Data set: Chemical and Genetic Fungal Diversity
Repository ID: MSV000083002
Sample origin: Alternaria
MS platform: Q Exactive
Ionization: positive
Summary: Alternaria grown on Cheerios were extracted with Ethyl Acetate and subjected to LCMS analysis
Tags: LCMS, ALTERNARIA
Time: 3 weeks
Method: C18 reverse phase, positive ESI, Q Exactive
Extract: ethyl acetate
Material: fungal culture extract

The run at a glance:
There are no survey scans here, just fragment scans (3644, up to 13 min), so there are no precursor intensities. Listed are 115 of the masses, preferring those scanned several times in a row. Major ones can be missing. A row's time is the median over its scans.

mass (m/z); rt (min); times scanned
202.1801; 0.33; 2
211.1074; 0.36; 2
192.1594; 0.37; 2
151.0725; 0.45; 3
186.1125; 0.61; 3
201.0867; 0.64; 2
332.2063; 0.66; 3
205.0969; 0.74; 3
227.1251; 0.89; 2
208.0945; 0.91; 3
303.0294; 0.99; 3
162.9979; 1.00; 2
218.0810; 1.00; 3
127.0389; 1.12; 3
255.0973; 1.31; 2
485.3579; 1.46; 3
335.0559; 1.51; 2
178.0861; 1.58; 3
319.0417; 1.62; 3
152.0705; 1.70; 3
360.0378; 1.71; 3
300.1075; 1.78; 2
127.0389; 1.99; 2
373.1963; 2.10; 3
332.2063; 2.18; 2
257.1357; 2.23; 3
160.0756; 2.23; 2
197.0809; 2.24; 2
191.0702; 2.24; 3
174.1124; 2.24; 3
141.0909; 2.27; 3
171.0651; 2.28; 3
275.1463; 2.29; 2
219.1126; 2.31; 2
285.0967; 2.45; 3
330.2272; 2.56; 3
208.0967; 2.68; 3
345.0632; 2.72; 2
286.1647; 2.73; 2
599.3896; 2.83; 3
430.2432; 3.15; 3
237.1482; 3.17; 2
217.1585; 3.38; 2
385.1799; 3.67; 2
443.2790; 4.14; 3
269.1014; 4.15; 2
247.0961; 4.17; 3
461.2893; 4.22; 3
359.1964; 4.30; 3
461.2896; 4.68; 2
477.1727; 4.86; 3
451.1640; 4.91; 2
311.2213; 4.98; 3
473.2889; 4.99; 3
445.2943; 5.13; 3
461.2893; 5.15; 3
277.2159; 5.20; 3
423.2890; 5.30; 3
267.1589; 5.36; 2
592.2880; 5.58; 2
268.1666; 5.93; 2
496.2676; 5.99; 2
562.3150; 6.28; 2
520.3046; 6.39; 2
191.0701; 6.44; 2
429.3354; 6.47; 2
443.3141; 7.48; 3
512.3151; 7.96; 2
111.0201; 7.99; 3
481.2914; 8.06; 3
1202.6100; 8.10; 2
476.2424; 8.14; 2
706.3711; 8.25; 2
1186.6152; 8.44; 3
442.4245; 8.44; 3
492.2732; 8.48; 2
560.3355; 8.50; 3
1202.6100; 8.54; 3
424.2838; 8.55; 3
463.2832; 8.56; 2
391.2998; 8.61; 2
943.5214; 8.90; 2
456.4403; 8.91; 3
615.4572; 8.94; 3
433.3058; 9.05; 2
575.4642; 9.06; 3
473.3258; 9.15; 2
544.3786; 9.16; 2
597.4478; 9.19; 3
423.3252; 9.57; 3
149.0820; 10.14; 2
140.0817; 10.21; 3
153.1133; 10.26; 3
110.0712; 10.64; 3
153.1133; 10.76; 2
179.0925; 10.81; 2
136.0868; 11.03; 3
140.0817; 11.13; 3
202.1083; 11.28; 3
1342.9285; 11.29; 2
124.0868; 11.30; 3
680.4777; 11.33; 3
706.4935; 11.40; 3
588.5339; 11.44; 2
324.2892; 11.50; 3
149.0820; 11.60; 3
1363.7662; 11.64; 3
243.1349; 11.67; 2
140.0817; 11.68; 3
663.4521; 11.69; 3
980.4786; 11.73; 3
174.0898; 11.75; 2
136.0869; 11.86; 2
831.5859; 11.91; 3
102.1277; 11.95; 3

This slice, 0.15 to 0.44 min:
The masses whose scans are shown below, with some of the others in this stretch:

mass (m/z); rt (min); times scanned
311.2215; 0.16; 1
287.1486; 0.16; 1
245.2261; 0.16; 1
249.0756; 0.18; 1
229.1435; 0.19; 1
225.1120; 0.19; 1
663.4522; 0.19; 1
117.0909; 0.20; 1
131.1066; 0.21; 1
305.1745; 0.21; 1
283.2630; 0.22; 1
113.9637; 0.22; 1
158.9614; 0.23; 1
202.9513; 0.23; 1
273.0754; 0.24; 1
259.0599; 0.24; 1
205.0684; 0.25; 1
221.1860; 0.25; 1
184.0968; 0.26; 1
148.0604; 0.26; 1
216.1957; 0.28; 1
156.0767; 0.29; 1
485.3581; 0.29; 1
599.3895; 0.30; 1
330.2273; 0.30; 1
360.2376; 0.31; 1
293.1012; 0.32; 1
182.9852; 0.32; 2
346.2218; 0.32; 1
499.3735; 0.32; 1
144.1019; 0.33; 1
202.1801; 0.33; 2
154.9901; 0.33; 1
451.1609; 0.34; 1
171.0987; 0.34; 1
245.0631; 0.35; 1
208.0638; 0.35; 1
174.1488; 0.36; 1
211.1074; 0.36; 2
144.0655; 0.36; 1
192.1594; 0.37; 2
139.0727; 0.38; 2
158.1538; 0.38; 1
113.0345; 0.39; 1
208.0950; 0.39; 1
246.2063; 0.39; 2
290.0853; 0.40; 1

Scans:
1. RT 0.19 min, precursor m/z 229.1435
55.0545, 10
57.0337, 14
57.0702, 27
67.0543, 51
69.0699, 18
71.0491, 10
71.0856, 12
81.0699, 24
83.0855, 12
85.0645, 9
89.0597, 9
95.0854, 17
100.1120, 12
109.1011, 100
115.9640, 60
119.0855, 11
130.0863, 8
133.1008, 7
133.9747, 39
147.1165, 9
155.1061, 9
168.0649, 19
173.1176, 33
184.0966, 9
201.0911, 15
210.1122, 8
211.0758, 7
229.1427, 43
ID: Likely formula C12H20O4 ([M+H]+, ion C12H21O4+).
Peaks:
- 229.1427 = C12H21O4+ precursor
- 173.1176 = C9H17O3+
- 155.1061 = C9H15O2+
- 147.1165 = C11H15+
- 133.1008 = C10H13+
- 119.0855 = C9H11+
- 109.1011 = C8H13+
- 95.0854 = C7H11+
- 89.0597 = C4H9O2+
- 85.0645 = C5H9O+
- 83.0855 = C6H11+
- 81.0699 = C6H9+
- 71.0856 = C5H11+
- 71.0491 = C4H7O+
- 69.0699 = C5H9+
- 67.0543 = C5H7+
- 57.0702 = C4H9+
- 57.0337 = C3H5O+
- 55.0545 = C4H7+

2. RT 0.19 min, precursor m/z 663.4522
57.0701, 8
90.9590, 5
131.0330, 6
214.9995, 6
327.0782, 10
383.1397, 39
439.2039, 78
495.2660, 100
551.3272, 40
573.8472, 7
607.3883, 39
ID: Likely Tris(2,4-di-tert-butylphenyl)phosphate, CC(C)(C)c1ccc(OP(=O)(Oc2ccc(C(C)(C)C)cc2C(C)(C)C)Oc2ccc(C(C)(C)C)cc2C(C)(C)C)c(C(C)(C)C)c1 or a close isomer (C42H63O4P, [M+H]+). Likely class: Organic phosphoric acids and derivatives.
Peaks:
- 607.3883 = C38H56O4P+
- 551.3272 = C34H48O4P+
- 495.2660 = C30H40O4P+
- 439.2039 = C26H32O4P+
- 383.1397 = C22H24O4P+
- 327.0782 = C18H16O4P+
- 57.0701 = C4H9+
Ranked candidates for C42H63O4P [M+H]+:
- Tris(2,4-di-tert-butylphenyl)phosphate, CC(C)(C)c1ccc(OP(=O)(Oc2ccc(C(C)(C)C)cc2C(C)(C)C)Oc2ccc(C(C)(C)C)cc2C(C)(C)C)c(C(C)(C)C)c1 0.30
- tris(3,5-ditert-butylphenyl) phosphate, CC(C)(C)c1cc(OP(=O)(Oc2cc(C(C)(C)C)cc(C(C)(C)C)c2)Oc2cc(C(C)(C)C)cc(C(C)(C)C)c2)cc(C(C)(C)C)c1 0.05
- tris[2-(2,4,4-trimethylpentan-2-yl)phenyl] phosphate, CC(C)(C)CC(C)(C)c1ccccc1OP(=O)(Oc1ccccc1C(C)(C)CC(C)(C)C)Oc1ccccc1C(C)(C)CC(C)(C)C 0.05
- not listed 0.60

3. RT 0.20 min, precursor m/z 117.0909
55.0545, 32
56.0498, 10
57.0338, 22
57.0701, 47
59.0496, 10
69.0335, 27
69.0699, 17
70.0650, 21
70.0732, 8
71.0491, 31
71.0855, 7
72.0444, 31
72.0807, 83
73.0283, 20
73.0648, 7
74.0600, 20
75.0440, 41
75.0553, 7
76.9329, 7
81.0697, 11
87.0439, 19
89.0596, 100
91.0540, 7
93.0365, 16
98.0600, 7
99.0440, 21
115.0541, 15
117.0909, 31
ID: Mass differences fit C2H4 to 89.0596, C3H6 to 75.0440, C2H6O to 71.0491, C2H4O2 to 57.0701. Fragments with one fitting formula: 89.0596 C4H9O2+, 87.0439 C4H7O2+, 75.0553 C2H7N2O+, 75.0440 C3H7O2+, 74.0600 C3H8NO+, 73.0648 C4H9O+, 73.0283 C3H5O2+, 72.0807 C4H10N+, 72.0444 C3H6NO+, 71.0855 C5H11+, 71.0491 C4H7O+, 70.0650 C4H8N+, 69.0699 C5H9+, 59.0496 C3H7O+, 57.0701 C4H9+, 57.0338 C3H5O+, 56.0498 C3H6N+, 55.0545 C4H7+. Possible markers: 89.0596 (polyethylene glycol unit), 70.0650 (proline immonium). Formula: undetermined. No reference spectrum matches.

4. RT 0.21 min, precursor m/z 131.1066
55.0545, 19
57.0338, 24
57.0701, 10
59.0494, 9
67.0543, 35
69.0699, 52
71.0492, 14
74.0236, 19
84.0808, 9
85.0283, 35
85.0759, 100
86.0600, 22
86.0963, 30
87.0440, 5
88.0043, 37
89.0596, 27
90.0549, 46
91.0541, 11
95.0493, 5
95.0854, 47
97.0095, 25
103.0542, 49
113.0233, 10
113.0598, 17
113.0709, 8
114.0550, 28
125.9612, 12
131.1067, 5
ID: Mass differences fit 2 H2O to 95.0854, C3H6 to 89.0596. Fragments with one fitting formula: 89.0596 C4H9O2+, 86.0963 C5H12N+, 86.0600 C4H8NO+, 85.0759 C4H9N2+, 84.0808 C5H10N+, 71.0492 C4H7O+, 69.0699 C5H9+, 59.0494 C3H7O+, 57.0701 C4H9+, 57.0338 C3H5O+, 55.0545 C4H7+. Possible markers: 89.0596 (polyethylene glycol unit), 86.0963 (leucine or isoleucine immonium). Formula: undetermined. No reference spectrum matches.

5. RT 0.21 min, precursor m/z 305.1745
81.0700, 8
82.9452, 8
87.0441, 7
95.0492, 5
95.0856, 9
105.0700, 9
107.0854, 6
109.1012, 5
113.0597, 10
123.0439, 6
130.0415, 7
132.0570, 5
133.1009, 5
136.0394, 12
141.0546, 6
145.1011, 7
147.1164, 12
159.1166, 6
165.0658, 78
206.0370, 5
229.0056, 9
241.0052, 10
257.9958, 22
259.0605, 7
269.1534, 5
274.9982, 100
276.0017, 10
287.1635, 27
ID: Best ion formula, uncertain: C18H25O4+. Some main peaks are unassigned, so the spectrum may be mixed.

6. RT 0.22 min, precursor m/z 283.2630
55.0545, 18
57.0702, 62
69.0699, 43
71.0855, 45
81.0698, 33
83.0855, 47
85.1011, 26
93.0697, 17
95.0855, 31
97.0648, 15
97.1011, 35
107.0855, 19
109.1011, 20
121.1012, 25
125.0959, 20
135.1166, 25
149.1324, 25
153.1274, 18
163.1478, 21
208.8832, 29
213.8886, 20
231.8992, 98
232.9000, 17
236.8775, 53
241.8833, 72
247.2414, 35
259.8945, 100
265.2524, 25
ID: The ion is C18H35O2+.
Peaks:
- 265.2524 = C18H33O+
- 247.2414 = C18H31+
- 153.1274 = C10H17O+
- 149.1324 = C11H17+
- 135.1166 = C10H15+
- 125.0959 = C8H13O+
- 109.1011 = C8H13+
- 107.0855 = C8H11+
- 97.1011 = C7H13+
- 97.0648 = C6H9O+
- 95.0855 = C7H11+
- 93.0697 = C7H9+
- 85.1011 = C6H13+
- 83.0855 = C6H11+
- 81.0698 = C6H9+
- 71.0855 = C5H11+
- 69.0699 = C5H9+
- 57.0702 = C4H9+
- 55.0545 = C4H7+

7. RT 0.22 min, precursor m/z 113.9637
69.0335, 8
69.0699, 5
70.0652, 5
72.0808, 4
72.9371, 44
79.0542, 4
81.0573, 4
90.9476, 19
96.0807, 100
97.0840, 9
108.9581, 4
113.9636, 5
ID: Likely iron adduct ion: FeC2H4NO+. This scan alone may not settle the call.

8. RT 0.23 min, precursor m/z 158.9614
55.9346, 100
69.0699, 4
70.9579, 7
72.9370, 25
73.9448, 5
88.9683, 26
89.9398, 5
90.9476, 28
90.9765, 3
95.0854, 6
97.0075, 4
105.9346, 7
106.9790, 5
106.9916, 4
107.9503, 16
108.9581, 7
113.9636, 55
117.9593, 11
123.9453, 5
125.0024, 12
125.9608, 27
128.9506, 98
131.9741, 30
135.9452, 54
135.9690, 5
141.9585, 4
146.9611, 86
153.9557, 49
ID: Likely salt cluster ion.

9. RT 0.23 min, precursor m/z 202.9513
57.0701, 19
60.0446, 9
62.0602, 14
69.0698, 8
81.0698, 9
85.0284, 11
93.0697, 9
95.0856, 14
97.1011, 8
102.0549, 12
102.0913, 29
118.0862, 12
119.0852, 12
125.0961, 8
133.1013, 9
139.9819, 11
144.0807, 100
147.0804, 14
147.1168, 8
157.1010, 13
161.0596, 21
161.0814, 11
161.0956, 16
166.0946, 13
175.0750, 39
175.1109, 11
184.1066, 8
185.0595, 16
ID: Likely iron adduct ion: FeC4H5NO5+. This scan alone may not settle the call.

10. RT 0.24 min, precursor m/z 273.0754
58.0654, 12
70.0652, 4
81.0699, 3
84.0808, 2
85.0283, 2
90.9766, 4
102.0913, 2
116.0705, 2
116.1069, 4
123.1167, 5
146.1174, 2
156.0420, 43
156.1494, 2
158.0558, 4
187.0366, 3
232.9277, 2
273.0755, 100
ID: Fragments with one fitting formula: 116.1069 C6H14NO+, 116.0705 C5H10NO2+, 102.0913 C5H12NO+, 84.0808 C5H10N+, 70.0652 C4H8N+, 58.0654 C3H8N+. Formula: undetermined. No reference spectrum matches.

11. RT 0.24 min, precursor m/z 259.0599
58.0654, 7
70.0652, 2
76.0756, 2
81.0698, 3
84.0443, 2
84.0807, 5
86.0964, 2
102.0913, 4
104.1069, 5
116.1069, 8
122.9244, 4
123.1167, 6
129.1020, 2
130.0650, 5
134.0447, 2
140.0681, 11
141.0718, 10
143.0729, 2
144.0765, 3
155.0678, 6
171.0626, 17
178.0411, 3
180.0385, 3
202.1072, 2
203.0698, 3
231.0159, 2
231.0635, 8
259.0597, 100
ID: Fragments with one fitting formula: 144.0765 C5H10N3O2+, 104.1069 C5H14NO+, 102.0913 C5H12NO+, 84.0807 C5H10N+, 84.0443 C4H6NO+, 76.0756 C3H10NO+, 70.0652 C4H8N+, 58.0654 C3H8N+. Possible markers: 104.1069 (choline), 84.0807 (lysine or pipecolate immonium). Formula: undetermined. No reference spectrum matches.

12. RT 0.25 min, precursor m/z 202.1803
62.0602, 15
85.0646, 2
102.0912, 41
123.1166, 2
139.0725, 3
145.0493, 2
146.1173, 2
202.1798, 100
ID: [M+H]+ of C11H23NO2, probably 4-Hydroxy-1-(2-hydroxyethyl)-2,2,6,6-tetramethylpiperidine, CC1(C)CC(O)CC(C)(C)N1CCO. Likely class: Piperidines.
Peaks:
- 202.1798 = C11H24NO2+ precursor
- 146.1173 = C7H16NO2+
- 123.1166 = C9H15+
- 102.0912 = C5H12NO+
- 85.0646 = C5H9O+
- 62.0602 = C2H8NO+
Ranked candidates for C11H23NO2 [M+H]+:
- 4-Hydroxy-1-(2-hydroxyethyl)-2,2,6,6-tetramethylpiperidine, CC1(C)CC(O)CC(C)(C)N1CCO 0.78
- 1-(2-hydroxyethyl)-2,2,5,6-tetramethylpiperidin-4-ol, CC1C(O)CC(C)(C)N(CCO)C1C 0.04
- 1-(2-hydroxyethyl)-2,2,5,5-tetramethylpiperidin-4-ol, CC1(C)CN(CCO)C(C)(C)CC1O 0.04
- not listed 0.14

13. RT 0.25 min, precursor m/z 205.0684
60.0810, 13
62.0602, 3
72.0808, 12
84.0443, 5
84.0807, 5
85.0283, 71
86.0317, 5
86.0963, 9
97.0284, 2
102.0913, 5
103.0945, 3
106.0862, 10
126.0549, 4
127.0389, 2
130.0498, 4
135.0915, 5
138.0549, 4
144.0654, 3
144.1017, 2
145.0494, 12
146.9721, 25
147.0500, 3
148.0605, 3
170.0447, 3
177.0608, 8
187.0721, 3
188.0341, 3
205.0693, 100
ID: Fragments with one fitting formula: 138.0549 C7H8NO2+, 130.0498 C5H8NO3+, 126.0549 C6H8NO2+, 84.0807 C5H10N+, 84.0443 C4H6NO+. Formula: undetermined. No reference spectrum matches.

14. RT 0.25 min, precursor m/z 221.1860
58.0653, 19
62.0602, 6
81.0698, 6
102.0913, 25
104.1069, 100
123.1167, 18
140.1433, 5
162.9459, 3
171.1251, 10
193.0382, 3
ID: Fragments with one fitting formula: 104.1069 C5H14NO+, 102.0913 C5H12NO+, 62.0602 C2H8NO+, 58.0653 C3H8N+. Possible markers: 104.1069 (choline). Tentative formulas, best first: C10H25N2O3+ 0.46. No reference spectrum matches.

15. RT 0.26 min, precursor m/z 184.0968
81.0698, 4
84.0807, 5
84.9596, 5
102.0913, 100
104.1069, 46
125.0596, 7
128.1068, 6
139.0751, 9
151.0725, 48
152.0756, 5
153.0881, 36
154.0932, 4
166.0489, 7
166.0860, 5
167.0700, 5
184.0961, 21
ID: Best ion formula, uncertain: C9H14NO3+.

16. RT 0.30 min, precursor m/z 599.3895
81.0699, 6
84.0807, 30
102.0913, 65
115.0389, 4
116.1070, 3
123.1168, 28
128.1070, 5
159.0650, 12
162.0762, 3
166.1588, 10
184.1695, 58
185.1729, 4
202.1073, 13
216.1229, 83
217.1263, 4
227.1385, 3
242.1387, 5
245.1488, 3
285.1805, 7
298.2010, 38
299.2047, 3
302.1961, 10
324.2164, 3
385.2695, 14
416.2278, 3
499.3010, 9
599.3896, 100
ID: Tentative formulas, best first: C31H55N2O9+ 0.65. If C31H55N2O9+: assigned ions: 499.3010 C25H43N2O8+, 385.2695 C20H37N2O5+, 302.1961 C15H28NO5+, 298.2010 C16H28NO4+, 285.1805 C14H25N2O4+, 242.1387 C12H20NO4+, 216.1229 C10H18NO4+, 202.1073 C9H16NO4+, 184.1695 C11H22NO+, 166.1588 C11H20N+, 159.0650 C7H11O4+, 128.1070 C7H14NO+, 123.1168 C9H15+, 115.0389 C5H7O3+, 102.0913 C5H12NO+, 84.0807 C5H10N+, 81.0699 C6H9+. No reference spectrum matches.

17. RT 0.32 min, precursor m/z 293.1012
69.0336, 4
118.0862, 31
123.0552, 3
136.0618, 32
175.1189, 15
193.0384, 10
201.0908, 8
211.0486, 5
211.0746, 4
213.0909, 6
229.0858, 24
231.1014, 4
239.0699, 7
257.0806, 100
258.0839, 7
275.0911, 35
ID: [M+H]+ of C15H16O6, probably Altenuene, COc1cc(O)c2c(c1)C1=CC(O)C(O)CC1(C)OC2=O.
Peaks:
- 275.0911 = C15H15O5+
- 257.0806 = C15H13O4+
- 239.0699 = C15H11O3+
- 231.1014 = C14H15O3+
- 229.0858 = C14H13O3+
- 213.0909 = C14H13O2+
- 201.0908 = C13H13O2+
Ranked candidates for C15H16O6 [M+H]+:
- Altenuene, COc1cc(O)c2c(c1)C1=CC(O)C(O)CC1(C)OC2=O 0.88
- not listed 0.12

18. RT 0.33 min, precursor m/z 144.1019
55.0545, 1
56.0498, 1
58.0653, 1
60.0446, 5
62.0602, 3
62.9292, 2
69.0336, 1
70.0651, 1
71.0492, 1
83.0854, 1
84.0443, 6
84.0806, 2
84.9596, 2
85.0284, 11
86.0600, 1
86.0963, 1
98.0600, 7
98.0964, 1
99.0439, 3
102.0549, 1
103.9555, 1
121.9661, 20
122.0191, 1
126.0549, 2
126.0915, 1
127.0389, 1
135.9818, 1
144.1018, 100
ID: The ion is C7H14NO2+.
Peaks:
- 144.1018 = C7H14NO2+ precursor
- 126.0915 = C7H12NO+
- 102.0549 = C4H8NO2+
- 99.0439 = C5H7O2+
- 98.0964 = C6H12N+
- 98.0600 = C5H8NO+
- 86.0963 = C5H12N+
- 86.0600 = C4H8NO+
- 85.0284 = C4H5O2+
- 84.0806 = C5H10N+
- 84.0443 = C4H6NO+
- 71.0492 = C4H7O+
- 70.0651 = C4H8N+
- 62.0602 = C2H8NO+
- 60.0446 = C2H6NO+
- 58.0653 = C3H8N+
- 55.0545 = C4H7+

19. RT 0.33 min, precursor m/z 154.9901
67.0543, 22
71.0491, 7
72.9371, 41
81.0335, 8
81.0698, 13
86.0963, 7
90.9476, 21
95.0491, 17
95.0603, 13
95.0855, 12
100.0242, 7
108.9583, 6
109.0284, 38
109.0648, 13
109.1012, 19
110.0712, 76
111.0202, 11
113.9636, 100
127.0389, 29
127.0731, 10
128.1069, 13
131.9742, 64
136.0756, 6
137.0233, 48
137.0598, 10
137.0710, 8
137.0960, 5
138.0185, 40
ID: Likely iron adduct ion: FeC4H7N2O+. This scan alone may not settle the call.

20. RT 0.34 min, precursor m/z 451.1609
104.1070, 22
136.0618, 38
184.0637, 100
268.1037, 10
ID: Fragments with one fitting formula: 136.0618 C5H6N5+, 104.1070 C5H14NO+. Possible markers: 136.0618 (protonated adenine), 104.1070 (choline). Formula: undetermined. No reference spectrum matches.

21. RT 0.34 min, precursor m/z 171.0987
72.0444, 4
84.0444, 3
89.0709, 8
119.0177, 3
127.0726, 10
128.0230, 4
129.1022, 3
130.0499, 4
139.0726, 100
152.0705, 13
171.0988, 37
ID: [M+H]+ of C5H10N6O, probably 2-N-(methoxymethyl)-1,3,5-triazine-2,4,6-triamine, COCNc1nc(N)nc(N)n1. Likely class: Triazines.
Peaks:
- 171.0988 = C5H11N6O+ precursor
- 89.0709 = C3H9N2O+
Ranked candidates for C5H10N6O [M+H]+:
- 2-N-(methoxymethyl)-1,3,5-triazine-2,4,6-triamine, COCNc1nc(N)nc(N)n1 0.72
- not listed 0.28

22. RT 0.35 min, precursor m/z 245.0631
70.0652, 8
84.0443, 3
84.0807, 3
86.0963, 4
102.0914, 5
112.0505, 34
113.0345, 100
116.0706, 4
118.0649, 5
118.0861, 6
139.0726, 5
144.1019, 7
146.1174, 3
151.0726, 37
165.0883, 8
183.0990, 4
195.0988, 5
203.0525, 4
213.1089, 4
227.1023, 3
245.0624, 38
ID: Fragments with one fitting formula: 113.0345 C4H5N2O2+, 112.0505 C4H6N3O+, 70.0652 C4H8N+. Formula: undetermined. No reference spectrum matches.

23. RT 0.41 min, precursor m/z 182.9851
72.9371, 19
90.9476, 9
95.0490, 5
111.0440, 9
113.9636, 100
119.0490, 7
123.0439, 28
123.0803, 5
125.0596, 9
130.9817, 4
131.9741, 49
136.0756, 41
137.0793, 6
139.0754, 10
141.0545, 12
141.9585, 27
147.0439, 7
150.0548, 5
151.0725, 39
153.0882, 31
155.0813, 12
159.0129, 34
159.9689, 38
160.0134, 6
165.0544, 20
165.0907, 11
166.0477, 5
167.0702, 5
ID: Likely iron adduct ion: FeC5H7N2O2+.

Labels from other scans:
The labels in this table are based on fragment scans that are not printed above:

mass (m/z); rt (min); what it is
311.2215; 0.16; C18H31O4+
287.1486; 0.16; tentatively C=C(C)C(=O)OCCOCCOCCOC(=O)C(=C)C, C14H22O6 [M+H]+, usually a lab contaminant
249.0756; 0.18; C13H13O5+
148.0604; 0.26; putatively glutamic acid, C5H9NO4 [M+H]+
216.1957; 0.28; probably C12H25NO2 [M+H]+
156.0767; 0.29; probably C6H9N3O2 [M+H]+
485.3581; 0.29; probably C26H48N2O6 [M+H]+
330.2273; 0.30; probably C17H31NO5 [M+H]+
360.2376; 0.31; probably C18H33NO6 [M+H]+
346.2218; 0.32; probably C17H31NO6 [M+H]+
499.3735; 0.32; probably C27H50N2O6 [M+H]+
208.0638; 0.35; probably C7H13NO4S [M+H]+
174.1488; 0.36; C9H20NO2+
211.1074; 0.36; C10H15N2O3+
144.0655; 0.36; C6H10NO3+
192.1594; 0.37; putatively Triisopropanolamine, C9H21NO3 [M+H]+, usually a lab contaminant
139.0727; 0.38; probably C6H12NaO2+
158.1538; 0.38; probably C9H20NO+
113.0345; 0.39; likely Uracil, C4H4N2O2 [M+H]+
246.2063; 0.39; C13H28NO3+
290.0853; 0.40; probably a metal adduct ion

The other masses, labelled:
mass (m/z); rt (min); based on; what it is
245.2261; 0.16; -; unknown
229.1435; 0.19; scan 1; probably C12H20O4 [M+H]+
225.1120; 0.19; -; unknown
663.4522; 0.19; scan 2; likely Tris(2,4-di-tert-butylphenyl)phosphate or an isomer, C42H63O4P [M+H]+, usually a lab contaminant
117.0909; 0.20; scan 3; unknown
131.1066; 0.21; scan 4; unknown
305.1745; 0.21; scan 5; tentatively C18H25O4+ (the spectrum may be mixed)
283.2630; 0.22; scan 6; C18H35O2+
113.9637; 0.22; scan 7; probably an iron adduct ion
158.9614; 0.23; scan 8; probably a salt cluster ion
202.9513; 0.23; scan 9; probably an iron adduct ion
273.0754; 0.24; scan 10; unknown
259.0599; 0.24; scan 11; unknown
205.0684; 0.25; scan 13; unknown
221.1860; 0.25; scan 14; unknown
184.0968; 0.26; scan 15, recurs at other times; tentatively C9H14NO3+ (perhaps background, or a peak's tail)
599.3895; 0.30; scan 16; unknown
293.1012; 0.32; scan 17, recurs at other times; likely Altenuene, C15H16O6 [M+H]+ (perhaps background, or a peak's tail)
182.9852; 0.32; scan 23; probably an iron adduct ion
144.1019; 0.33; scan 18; C7H14NO2+
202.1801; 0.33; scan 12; likely 4-Hydroxy-1-(2-hydroxyethyl)-2,2,6,6-tetramethylpiperidine, C11H23NO2 [M+H]+, usually a lab contaminant
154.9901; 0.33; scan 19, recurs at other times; probably an iron adduct ion (perhaps background, or a peak's tail)
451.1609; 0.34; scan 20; unknown
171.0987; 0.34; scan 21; likely 2-N-(methoxymethyl)-1,3,5-triazine-2,4,6-triamine, C5H10N6O [M+H]+
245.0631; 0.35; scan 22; unknown
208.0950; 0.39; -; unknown